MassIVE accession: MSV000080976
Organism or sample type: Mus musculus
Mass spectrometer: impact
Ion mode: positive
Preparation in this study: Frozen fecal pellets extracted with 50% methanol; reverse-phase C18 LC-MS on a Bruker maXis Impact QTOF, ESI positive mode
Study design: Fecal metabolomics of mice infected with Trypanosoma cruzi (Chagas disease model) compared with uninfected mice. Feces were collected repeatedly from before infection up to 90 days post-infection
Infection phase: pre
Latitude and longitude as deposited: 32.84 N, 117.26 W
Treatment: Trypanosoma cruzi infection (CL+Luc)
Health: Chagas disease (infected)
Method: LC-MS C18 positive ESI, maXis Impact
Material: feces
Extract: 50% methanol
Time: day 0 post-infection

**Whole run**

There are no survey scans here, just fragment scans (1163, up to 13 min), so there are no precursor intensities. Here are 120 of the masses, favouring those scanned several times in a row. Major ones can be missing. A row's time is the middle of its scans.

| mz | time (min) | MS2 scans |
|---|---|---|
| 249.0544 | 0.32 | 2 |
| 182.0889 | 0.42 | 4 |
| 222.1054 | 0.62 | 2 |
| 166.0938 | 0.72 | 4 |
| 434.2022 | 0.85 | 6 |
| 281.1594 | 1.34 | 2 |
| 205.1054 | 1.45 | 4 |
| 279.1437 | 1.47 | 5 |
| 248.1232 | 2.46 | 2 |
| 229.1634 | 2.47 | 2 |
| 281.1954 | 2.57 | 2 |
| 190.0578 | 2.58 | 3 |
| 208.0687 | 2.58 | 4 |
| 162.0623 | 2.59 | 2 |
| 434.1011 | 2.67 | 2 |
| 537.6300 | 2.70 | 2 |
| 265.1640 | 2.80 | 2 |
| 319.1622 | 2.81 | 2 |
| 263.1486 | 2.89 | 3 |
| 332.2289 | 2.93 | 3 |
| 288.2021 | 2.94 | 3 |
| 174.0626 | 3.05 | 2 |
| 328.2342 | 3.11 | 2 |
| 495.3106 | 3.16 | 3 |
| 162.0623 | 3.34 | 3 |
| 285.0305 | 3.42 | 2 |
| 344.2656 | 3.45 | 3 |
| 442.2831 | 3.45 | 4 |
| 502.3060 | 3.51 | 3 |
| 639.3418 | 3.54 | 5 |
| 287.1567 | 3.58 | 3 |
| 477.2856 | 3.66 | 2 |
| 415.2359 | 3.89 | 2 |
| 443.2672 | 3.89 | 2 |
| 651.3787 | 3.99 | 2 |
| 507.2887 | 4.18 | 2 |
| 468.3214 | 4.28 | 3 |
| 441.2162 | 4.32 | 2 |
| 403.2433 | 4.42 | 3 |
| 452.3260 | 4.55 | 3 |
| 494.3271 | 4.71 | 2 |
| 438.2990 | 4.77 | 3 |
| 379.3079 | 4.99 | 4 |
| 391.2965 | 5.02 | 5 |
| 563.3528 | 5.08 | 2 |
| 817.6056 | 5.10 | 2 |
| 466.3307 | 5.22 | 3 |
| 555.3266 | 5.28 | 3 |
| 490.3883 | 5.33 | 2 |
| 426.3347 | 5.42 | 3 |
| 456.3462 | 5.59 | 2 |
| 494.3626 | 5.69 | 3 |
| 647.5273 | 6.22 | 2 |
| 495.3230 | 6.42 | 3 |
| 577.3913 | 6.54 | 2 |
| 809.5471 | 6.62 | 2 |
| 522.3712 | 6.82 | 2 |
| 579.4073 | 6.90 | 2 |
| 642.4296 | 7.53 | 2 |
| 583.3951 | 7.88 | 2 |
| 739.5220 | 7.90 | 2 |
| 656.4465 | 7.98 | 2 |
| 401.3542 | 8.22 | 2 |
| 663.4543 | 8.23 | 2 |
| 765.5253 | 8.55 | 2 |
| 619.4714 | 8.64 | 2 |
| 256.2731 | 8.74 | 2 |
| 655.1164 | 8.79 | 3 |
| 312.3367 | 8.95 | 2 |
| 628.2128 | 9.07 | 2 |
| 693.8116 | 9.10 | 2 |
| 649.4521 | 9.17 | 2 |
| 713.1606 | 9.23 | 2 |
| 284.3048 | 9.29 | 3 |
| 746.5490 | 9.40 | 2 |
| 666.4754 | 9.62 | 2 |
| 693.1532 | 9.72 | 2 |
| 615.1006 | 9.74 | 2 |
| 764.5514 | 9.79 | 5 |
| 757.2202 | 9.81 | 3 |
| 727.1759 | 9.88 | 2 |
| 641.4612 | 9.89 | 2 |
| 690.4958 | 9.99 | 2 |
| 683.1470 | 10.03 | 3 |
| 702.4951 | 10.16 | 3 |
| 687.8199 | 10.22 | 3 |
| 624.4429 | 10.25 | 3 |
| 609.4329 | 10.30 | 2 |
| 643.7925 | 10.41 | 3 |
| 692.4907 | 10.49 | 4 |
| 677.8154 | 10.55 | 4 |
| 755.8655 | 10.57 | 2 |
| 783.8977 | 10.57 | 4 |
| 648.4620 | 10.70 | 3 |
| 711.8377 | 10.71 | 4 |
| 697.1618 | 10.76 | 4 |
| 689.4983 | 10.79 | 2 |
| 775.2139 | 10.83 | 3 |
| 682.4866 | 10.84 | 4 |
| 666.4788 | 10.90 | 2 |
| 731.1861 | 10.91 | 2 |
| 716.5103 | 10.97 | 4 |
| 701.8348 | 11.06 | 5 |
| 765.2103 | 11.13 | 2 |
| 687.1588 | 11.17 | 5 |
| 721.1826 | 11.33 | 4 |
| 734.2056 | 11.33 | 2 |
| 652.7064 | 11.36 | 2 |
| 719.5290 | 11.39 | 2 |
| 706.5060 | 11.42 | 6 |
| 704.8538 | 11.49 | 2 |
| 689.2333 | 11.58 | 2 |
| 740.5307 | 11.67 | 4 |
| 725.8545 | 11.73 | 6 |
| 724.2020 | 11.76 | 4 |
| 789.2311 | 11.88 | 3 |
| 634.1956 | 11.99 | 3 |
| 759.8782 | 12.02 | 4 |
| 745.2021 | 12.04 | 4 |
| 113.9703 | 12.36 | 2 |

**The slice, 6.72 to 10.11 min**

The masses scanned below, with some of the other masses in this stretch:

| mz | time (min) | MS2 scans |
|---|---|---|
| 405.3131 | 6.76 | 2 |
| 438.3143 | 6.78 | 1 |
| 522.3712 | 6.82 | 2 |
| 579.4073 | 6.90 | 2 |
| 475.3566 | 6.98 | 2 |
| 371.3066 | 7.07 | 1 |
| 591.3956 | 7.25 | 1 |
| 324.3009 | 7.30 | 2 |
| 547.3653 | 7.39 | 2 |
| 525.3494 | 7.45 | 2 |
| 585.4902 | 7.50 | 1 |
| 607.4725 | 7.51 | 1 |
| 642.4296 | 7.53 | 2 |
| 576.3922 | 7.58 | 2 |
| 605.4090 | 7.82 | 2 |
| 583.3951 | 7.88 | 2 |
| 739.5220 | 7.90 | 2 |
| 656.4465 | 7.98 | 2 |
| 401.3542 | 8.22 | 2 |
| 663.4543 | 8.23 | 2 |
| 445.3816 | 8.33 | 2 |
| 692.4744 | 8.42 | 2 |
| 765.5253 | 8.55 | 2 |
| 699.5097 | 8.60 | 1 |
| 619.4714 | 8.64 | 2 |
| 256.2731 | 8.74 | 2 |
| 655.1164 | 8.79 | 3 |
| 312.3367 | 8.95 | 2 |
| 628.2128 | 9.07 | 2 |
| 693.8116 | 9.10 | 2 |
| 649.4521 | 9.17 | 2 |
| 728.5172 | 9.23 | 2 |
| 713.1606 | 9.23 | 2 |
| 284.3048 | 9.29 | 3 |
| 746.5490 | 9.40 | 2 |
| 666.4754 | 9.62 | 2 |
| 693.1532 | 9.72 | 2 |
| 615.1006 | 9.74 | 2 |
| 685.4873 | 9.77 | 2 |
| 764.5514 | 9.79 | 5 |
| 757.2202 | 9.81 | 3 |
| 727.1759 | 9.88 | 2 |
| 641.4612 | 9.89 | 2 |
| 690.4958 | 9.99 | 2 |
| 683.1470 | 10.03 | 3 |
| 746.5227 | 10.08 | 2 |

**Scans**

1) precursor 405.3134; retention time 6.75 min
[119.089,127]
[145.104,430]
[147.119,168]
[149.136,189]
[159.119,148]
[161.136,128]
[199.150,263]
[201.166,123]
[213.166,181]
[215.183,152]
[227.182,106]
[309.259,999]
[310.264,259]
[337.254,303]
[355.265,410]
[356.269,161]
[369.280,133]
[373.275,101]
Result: Tentative composition C27H42NaO+. Another ion of the same compound would help confirm this.

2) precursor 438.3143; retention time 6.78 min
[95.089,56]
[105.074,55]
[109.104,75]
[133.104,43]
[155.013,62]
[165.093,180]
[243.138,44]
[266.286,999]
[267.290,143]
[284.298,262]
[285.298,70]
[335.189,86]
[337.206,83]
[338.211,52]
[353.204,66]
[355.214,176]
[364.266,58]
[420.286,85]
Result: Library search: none. Candidate ion formulas, none certain: C27H40N3O2+, score 0.08.

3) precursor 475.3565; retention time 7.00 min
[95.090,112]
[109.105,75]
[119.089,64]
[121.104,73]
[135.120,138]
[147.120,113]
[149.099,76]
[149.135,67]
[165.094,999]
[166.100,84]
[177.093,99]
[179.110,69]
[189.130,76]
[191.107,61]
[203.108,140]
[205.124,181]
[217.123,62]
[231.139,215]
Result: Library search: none. Formula: undetermined. Fragments with one fitting formula: 149.135 C11H17+.

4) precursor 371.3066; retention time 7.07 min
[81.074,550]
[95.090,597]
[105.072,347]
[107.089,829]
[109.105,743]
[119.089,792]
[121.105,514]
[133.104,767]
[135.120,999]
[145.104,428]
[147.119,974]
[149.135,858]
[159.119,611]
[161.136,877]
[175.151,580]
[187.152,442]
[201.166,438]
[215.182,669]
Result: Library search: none. Formula: undetermined. Fragments with one fitting formula: 149.135 C11H17+.

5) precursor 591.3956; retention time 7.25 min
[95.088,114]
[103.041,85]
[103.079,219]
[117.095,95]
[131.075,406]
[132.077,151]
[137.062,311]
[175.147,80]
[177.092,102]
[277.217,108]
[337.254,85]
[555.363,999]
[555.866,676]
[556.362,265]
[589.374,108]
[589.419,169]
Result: Tentative composition C34H55O8+. This scan alone may not settle the call.

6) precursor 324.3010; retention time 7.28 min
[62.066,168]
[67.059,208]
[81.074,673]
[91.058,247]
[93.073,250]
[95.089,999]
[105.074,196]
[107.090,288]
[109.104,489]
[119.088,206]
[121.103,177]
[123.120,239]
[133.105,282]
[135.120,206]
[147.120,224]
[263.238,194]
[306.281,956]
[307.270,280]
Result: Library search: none. Formula: undetermined. Fragments with one fitting formula: 121.103 C9H13+.

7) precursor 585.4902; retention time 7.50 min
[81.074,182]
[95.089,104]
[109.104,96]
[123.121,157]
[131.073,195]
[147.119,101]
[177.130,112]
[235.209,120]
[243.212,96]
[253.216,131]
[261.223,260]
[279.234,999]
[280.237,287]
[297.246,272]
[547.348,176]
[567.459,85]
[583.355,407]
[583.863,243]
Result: Tentative composition C38H65O4+. Another ion of the same compound would help confirm this.
Peak assignments: m/z 297.246 C18H33O3+; m/z 279.234 C18H31O2+; m/z 261.223 C18H29O+; m/z 253.216 C16H29O2+; m/z 243.212 C18H27+; m/z 235.209 C16H27O+; m/z 177.130 C12H17O+; m/z 147.119 C11H15+

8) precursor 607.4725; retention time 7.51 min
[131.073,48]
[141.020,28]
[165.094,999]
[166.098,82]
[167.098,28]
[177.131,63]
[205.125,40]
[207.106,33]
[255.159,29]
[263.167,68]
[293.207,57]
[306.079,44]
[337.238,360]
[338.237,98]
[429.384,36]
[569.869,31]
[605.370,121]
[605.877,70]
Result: Tentatively the lipid FA 18:3 methyl ester (C19H32O2, [2M+Na]+). Another ion of the same compound would help confirm this.
Peak assignments: m/z 263.167 C16H23O3+; m/z 165.094 C10H13O2+

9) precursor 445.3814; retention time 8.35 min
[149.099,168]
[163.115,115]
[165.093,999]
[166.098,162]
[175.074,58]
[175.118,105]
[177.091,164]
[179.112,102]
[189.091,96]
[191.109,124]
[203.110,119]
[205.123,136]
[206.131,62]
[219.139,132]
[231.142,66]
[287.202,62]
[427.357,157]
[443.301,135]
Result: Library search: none. Candidate ion formulas, none certain: C28H49N2O2+, score 0.33.

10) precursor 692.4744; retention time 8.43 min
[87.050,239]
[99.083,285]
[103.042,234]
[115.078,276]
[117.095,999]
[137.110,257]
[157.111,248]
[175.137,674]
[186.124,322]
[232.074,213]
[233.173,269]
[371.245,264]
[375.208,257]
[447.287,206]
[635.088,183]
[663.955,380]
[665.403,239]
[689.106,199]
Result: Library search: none. Formula: undetermined. Fragments with one fitting formula: 137.110 C8H13N2+, 115.078 C6H11O2+.

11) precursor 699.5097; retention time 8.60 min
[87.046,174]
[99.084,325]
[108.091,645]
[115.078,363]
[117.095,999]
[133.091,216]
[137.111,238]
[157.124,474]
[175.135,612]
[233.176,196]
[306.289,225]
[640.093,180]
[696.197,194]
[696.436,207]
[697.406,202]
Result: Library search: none. Formula: undetermined. Fragments with one fitting formula: 157.124 C9H17O2+, 115.078 C6H11O2+, 87.046 C4H7O2+.

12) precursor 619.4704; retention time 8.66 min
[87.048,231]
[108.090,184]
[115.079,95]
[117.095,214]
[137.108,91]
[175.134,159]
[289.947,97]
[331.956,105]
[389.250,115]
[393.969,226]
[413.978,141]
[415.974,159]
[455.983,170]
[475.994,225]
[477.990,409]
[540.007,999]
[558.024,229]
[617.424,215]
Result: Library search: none. Formula: undetermined. Fragments with one fitting formula: 137.108 C8H13N2+.

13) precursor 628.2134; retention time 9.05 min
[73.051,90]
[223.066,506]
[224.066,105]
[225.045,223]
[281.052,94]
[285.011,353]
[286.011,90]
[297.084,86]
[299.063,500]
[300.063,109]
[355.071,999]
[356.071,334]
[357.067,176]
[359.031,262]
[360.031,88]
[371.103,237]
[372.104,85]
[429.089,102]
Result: Likely siloxane background ion.

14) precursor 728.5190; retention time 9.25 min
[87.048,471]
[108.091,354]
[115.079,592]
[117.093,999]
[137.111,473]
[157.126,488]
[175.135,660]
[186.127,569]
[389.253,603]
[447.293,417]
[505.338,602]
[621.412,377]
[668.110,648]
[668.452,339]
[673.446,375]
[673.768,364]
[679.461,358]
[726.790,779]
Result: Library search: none. Formula: undetermined. Fragments with one fitting formula: 117.093 C6H13O2+.

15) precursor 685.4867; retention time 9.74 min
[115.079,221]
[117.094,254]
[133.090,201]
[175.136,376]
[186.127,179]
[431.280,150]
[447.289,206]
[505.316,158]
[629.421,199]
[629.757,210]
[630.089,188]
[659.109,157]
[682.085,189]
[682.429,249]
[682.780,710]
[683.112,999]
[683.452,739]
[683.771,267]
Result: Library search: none. Formula: undetermined. Mass differences fit C4H8 to 629.421.

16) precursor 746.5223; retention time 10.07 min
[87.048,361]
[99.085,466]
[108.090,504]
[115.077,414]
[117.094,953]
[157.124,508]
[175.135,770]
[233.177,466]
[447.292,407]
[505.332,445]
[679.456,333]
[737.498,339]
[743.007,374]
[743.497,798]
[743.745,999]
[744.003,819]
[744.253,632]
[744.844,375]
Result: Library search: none. Formula: undetermined. Fragments with one fitting formula: 157.124 C9H17O2+, 115.077 C6H11O2+.

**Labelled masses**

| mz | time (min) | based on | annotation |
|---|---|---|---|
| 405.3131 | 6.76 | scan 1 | tentatively C27H42NaO+ |
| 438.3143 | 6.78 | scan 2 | unlabelled |
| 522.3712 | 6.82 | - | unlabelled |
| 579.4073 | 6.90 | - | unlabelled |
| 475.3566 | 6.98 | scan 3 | unlabelled |
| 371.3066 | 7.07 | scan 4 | unlabelled |
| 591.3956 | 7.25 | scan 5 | tentatively C34H55O8+ |
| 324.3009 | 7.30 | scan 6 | unlabelled |
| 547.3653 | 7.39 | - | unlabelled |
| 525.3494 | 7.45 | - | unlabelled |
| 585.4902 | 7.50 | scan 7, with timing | probably [2M+H]+ of the molecule that gives 607.4725 (tentatively FA 18:3 methyl ester) |
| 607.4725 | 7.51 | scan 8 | tentatively FA 18:3 methyl ester, C19H32O2 [2M+Na]+ |
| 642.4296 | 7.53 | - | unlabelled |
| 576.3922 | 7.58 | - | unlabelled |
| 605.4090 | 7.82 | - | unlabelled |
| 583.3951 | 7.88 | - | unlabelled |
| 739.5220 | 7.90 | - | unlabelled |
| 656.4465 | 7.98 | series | likely an ethoxylated polymer, in a series with steps of C2H4O |
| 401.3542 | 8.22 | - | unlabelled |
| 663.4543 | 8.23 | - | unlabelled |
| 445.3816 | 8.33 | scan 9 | unlabelled |
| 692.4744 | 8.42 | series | likely an ethoxylated polymer, in a series with steps of C2H4O |
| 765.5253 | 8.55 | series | likely an ethoxylated polymer, in a series with steps of C2H4O |
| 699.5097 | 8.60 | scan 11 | unlabelled |
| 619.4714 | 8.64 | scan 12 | unlabelled |
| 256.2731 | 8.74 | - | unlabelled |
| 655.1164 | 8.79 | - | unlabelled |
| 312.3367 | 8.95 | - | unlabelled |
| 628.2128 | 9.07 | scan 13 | probably a siloxane background ion |
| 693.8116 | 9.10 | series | likely an ethoxylated polymer, in a series with steps of C2H4O |
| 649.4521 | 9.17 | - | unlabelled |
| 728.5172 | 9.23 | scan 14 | unlabelled |
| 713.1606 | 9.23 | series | likely an ethoxylated polymer, in a series with steps of C2H4O |
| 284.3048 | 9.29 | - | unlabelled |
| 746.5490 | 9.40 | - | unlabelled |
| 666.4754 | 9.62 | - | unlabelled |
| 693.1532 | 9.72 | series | likely an ethoxylated polymer, in a series with steps of C2H4O |
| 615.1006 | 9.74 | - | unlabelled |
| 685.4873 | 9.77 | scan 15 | unlabelled |
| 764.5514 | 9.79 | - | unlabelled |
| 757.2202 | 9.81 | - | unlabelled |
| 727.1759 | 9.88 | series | likely an ethoxylated polymer, in a series with steps of C2H4O |
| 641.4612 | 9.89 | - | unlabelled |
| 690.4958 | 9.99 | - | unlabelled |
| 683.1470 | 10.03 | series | likely an ethoxylated polymer, in a series with steps of C2H4O |
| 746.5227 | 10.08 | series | likely an ethoxylated polymer, in a series with steps of C2H4O |

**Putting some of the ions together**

- At 7.51 min, 2 masses probably come from one molecule, tentatively FA 18:3 methyl ester (C19H32O2): 607.4725 [2M+Na]+ and 585.4902 [2M+H]+.